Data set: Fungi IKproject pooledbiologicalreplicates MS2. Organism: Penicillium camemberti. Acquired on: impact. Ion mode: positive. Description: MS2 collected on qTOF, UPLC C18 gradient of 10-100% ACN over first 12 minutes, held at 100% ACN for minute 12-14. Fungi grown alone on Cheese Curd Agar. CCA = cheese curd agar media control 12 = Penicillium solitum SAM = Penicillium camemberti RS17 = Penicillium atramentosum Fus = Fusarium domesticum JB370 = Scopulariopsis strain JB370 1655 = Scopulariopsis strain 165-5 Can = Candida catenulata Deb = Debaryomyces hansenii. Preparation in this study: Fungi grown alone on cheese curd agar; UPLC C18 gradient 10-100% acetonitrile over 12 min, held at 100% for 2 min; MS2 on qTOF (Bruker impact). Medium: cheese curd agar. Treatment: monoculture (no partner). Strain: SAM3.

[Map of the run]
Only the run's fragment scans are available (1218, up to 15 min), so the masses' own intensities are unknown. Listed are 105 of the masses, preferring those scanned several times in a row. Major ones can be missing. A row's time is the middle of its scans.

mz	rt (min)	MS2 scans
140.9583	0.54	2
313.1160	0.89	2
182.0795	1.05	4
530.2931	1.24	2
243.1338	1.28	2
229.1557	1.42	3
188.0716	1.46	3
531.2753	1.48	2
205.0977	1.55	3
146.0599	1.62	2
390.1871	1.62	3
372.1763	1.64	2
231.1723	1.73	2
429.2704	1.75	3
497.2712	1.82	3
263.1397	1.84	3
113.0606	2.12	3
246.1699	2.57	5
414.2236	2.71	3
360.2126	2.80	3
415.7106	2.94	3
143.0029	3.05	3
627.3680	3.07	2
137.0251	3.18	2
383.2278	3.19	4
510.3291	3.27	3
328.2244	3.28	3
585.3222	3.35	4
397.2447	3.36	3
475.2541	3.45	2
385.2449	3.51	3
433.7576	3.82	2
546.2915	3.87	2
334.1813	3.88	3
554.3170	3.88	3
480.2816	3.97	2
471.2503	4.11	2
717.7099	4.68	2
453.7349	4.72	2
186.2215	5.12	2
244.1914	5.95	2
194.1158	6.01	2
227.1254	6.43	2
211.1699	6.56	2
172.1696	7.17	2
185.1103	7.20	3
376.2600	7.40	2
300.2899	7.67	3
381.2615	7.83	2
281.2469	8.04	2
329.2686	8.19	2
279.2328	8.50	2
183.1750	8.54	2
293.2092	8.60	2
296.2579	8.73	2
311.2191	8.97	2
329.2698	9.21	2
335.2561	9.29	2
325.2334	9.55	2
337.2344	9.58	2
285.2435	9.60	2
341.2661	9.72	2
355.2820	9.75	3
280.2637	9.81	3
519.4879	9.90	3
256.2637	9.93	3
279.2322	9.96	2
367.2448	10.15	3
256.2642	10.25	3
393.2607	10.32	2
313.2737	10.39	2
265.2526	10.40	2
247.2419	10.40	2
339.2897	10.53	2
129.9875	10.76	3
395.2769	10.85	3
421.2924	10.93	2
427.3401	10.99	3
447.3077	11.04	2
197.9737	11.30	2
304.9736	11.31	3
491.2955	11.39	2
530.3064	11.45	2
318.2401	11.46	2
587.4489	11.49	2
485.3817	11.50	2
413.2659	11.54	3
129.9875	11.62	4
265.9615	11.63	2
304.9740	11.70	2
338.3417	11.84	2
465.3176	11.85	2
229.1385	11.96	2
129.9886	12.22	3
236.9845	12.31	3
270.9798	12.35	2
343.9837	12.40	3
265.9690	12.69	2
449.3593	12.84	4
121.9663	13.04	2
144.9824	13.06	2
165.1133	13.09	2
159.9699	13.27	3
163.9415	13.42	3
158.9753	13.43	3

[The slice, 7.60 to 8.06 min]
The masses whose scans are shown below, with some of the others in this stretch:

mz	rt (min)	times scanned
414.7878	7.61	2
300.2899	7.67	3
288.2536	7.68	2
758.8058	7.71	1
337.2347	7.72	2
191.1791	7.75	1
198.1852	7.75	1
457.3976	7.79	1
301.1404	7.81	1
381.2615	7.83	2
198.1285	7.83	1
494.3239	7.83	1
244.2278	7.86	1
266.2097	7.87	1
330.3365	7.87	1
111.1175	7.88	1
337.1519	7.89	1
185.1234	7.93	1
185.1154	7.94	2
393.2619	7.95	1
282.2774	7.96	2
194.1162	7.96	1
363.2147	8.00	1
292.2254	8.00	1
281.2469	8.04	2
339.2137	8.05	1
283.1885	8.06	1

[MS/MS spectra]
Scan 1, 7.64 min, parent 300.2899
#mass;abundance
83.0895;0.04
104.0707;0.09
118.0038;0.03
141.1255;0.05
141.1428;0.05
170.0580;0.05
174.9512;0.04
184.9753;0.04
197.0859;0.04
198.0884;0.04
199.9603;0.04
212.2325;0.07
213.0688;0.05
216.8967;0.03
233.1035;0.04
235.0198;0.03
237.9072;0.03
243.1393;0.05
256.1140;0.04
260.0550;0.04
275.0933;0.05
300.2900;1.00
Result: Ion formula C18H38NO2+; adduct and structure open.

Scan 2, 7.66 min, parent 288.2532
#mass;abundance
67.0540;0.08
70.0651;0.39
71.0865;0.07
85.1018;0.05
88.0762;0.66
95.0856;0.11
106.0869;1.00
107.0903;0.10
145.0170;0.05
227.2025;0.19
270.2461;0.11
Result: [M+H]+ of Lauryl diethanolamide (C16H33NO3); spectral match. CCCCCCCCCCCC(=O)N(CCO)CCO Chain isomers are possible.
Peak formulas, by exact mass: 227.2025 C14H27O2+ loss of C2H7NO | 106.0869 C4H12NO2+ | 95.0856 C7H11+ | 88.0762 C4H10NO+ | 85.1018 C6H13+ | 71.0865 C5H11+ | 70.0651 C4H8N+ | 67.0540 C5H7+

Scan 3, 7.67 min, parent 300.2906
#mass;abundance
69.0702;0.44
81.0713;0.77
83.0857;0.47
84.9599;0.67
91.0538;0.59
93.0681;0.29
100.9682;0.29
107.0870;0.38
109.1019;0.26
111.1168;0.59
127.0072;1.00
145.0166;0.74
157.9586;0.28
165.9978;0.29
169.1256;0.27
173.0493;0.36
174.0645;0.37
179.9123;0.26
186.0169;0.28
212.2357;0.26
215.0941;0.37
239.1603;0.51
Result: Ion formula probably C18H38NO2+. Much of the strong signal is not assigned to this ion.

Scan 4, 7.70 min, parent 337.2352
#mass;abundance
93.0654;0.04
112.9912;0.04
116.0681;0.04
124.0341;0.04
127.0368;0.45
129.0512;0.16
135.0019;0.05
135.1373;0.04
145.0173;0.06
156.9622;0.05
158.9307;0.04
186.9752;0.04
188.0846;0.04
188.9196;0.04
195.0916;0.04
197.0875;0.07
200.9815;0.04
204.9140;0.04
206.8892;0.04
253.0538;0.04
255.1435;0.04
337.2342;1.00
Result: Ion formula probably C18H34NaO4+. Confidence 0.57.
Peak formulas, by exact mass: 337.2342 C18H34NaO4+ precursor | 127.0368 C4H8NaO3+

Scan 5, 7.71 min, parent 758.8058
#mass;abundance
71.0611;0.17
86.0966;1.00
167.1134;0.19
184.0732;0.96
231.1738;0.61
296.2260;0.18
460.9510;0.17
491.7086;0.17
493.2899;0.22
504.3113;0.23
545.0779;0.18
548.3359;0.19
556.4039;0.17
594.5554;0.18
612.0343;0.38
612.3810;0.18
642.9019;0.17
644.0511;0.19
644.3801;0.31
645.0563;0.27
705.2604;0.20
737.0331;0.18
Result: Fragments with one fitting formula: 86.0966 C5H12N+, 71.0611 C3H7N2+. No confident formula. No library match.

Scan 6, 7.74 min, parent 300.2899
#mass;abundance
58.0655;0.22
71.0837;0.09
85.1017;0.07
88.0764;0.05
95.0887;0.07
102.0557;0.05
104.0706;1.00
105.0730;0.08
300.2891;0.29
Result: Likely formula C18H37NO2 ([M+H]+, ion C18H38NO2+). Confidence 0.82. Class: Carboxylic acids and derivatives.
Peak formulas, by exact mass: 300.2891 C18H38NO2+ precursor | 104.0706 C4H10NO2+ | 102.0557 C4H8NO2+ | 88.0764 C4H10NO+ | 85.1017 C6H13+ | 58.0655 C3H8N+

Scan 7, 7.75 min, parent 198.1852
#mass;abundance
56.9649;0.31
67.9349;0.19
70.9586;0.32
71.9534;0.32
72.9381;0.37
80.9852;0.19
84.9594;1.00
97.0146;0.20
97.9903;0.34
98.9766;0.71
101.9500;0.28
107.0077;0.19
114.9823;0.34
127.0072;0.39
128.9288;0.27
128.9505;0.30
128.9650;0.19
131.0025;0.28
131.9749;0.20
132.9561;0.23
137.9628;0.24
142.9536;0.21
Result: Ion formula probably C12H24NO+. Much of the strong signal is not assigned to this ion.

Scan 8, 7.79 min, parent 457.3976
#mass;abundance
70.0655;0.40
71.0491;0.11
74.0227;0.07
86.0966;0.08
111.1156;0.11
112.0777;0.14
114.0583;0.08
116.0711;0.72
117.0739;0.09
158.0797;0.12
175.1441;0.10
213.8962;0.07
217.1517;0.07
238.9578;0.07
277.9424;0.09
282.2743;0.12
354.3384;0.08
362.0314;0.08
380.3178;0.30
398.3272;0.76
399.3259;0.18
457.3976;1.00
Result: Precursor loses C3H9N to 398.3272. Fragments with one fitting formula: 116.0711 C5H10NO2+, 86.0966 C5H12N+, 70.0655 C4H8N+. Often a marker: 70.0655 (proline immonium); isomers are possible. No confident formula. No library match.

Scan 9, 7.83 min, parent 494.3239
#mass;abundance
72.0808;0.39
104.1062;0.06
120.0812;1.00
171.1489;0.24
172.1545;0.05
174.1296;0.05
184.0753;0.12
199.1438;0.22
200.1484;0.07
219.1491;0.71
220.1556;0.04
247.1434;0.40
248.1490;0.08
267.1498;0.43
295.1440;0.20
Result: Fragments with one fitting formula: 120.0812 C8H10N+, 72.0808 C4H10N+. Often a marker: 120.0812 (phenylalanine immonium); isomers are possible. No confident formula. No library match.

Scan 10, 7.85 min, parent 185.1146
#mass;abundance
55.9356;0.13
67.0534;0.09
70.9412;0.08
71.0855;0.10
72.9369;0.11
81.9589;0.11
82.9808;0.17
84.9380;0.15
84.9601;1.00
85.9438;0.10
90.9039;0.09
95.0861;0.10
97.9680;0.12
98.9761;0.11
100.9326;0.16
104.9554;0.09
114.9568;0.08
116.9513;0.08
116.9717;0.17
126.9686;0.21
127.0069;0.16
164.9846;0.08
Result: Fragments with one fitting formula: 71.0855 C5H11+. No confident formula. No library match.

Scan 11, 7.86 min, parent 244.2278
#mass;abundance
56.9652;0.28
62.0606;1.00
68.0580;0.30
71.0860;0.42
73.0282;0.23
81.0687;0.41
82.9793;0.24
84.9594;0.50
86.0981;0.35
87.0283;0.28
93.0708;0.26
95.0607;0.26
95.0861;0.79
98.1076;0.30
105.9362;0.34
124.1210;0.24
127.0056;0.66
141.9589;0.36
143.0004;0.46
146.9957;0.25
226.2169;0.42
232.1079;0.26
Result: N-acylethanolamine; NAE 12:0; C14H29NO2; [M+H]+.
Peak formulas, by exact mass: 226.2169 C14H28NO+ loss of H2O | 95.0861 C7H11+ | 93.0708 C7H9+ | 73.0282 C3H5O2+ | 71.0860 C5H11+ | 62.0606 C2H8NO+

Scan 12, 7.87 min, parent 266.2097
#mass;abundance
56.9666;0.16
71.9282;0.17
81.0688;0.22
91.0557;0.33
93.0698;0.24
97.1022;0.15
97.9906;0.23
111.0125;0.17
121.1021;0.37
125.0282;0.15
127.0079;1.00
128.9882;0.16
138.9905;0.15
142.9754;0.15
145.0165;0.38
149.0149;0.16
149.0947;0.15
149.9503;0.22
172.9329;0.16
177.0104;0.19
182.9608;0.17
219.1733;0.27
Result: Appears at about the same time as scan 11, and together they fit one molecule, C14H29NO2, as [M+H]+ there and [M+Na]+ here. So this ion is probably C14H29NNaO2+.

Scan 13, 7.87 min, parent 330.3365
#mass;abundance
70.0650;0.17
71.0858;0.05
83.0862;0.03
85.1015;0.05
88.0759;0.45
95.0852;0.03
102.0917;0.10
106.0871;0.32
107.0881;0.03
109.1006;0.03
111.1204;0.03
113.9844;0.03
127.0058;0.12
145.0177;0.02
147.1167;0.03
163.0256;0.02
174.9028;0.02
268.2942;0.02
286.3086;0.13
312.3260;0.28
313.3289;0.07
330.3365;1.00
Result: Ion formula C20H44NO2+; adduct and structure open. Confidence 0.99.
Peak formulas, by exact mass: 330.3365 C20H44NO2+ precursor | 312.3260 C20H42NO+ loss of H2O | 109.1006 C8H13+ | 95.0852 C7H11+ | 85.1015 C6H13+ | 83.0862 C6H11+ | 71.0858 C5H11+

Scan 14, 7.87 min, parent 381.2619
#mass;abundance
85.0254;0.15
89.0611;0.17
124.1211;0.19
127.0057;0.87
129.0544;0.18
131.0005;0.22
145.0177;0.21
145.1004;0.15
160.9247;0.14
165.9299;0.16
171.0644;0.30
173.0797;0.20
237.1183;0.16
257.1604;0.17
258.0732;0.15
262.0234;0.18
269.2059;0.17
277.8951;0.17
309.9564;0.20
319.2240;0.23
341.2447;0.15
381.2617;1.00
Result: Fragments with one fitting formula: 89.0611 C4H9O2+. Often a marker: 89.0611 (polyethylene glycol unit); isomers are possible. No confident formula. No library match.

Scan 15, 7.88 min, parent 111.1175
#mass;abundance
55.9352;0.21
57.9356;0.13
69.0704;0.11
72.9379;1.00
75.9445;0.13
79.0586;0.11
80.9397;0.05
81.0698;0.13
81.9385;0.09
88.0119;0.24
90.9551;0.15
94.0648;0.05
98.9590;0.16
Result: Precursor loses C3H6 to 69.0704. Fragments with one fitting formula: 81.0698 C6H9+, 69.0704 C5H9+. No confident formula. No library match.

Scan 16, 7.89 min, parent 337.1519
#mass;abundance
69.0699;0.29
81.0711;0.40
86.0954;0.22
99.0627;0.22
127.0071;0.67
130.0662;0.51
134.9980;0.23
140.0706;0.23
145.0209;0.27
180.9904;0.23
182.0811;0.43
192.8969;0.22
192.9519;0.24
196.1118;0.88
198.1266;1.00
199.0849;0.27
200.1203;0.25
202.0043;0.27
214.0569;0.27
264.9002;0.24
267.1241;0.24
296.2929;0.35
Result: Fragments with one fitting formula: 130.0662 C9H8N+, 81.0711 C6H9+, 69.0699 C5H9+. Often a marker: 130.0662 (indole methylene); isomers are possible. No confident formula. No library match.

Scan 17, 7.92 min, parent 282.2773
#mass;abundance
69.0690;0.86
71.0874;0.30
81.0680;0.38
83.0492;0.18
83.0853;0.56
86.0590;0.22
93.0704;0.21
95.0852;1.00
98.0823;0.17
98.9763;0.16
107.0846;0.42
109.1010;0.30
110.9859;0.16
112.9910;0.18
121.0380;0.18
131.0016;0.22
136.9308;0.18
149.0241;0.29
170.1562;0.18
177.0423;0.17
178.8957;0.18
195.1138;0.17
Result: Fragments with one fitting formula: 109.1010 C8H13+, 95.0852 C7H11+, 83.0853 C6H11+, 69.0690 C5H9+. Tentative formulas, best first: C18H36NO+ 0.25. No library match.

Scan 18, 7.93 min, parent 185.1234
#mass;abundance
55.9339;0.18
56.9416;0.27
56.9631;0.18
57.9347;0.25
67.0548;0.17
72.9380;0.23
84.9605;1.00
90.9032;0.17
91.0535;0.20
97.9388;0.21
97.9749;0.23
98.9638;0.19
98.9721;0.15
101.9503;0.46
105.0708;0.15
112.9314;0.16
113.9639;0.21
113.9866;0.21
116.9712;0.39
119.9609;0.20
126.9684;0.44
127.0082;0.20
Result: No confident formula. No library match.

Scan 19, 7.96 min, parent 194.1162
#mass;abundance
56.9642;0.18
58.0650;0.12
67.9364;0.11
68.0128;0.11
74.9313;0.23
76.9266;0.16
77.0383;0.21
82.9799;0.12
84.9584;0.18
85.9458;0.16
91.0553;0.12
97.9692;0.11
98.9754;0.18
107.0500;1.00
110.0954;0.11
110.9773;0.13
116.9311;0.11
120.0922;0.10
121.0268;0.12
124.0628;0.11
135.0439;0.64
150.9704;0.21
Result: Precursor loses C3H9N to 135.0439. Fragments with one fitting formula: 77.0383 C6H5+, 68.0128 C3H2NO+, 58.0650 C3H8N+. No confident formula. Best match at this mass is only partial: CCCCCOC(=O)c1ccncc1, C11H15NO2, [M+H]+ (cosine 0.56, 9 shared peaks).

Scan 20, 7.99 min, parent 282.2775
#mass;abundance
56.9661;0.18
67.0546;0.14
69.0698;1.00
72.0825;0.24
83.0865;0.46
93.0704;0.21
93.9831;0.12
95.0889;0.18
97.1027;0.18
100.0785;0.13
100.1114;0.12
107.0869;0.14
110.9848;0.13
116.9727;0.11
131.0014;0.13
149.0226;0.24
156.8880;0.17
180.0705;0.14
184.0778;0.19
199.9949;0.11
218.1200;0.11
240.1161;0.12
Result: Fragments with one fitting formula: 100.1114 C6H14N+, 69.0698 C5H9+, 67.0546 C5H7+. Tentative formulas, best first: C18H36NO+ 0.23. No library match.

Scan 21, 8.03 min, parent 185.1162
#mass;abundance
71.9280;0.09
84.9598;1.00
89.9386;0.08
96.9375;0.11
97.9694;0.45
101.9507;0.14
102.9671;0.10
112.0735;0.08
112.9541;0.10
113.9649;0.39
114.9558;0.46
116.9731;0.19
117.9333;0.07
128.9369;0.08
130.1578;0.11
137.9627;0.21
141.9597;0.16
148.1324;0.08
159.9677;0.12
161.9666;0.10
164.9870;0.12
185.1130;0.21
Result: Ion formula probably C10H17O3+. This spectrum alone may not be enough to confirm it. Much of the strong signal is not assigned to this ion.

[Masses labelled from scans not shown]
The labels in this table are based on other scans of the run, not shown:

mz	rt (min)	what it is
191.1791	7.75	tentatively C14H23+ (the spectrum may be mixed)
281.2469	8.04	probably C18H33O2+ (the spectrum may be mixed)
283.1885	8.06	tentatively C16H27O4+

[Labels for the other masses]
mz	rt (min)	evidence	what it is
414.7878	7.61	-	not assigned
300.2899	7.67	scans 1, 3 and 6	probably C18H37NO2 [M+H]+
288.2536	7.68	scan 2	putatively Lauryl diethanolamide or an isomer, C16H33NO3 [M+H]+, usually a lab contaminant
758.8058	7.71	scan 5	not assigned
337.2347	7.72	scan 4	tentatively C18H34NaO4+
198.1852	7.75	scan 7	tentatively C12H24NO+ (the spectrum may be mixed)
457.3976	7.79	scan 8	not assigned
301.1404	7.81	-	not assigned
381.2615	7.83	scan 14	not assigned
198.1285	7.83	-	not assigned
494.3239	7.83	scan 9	not assigned
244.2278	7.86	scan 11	NAE 12:0, C14H29NO2 [M+H]+
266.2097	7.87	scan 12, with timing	probably [M+Na]+ of the molecule that gives 244.2278 (NAE 12:0)
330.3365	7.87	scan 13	C20H44NO2+
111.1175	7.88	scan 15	not assigned
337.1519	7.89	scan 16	not assigned
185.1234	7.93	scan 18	not assigned
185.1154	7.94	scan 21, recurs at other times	tentatively C10H17O3+ (the spectrum may be mixed) (perhaps background, or a peak's tail)
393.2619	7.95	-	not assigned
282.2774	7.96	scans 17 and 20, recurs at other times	not assigned (perhaps background, or a peak's tail)
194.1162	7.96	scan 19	not assigned
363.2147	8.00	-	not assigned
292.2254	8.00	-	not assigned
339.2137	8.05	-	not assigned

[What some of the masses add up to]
- At 7.86 min, 2 masses probably come from one molecule, NAE 12:0 (C14H29NO2): 244.2278 [M+H]+ and 266.2097 [M+Na]+.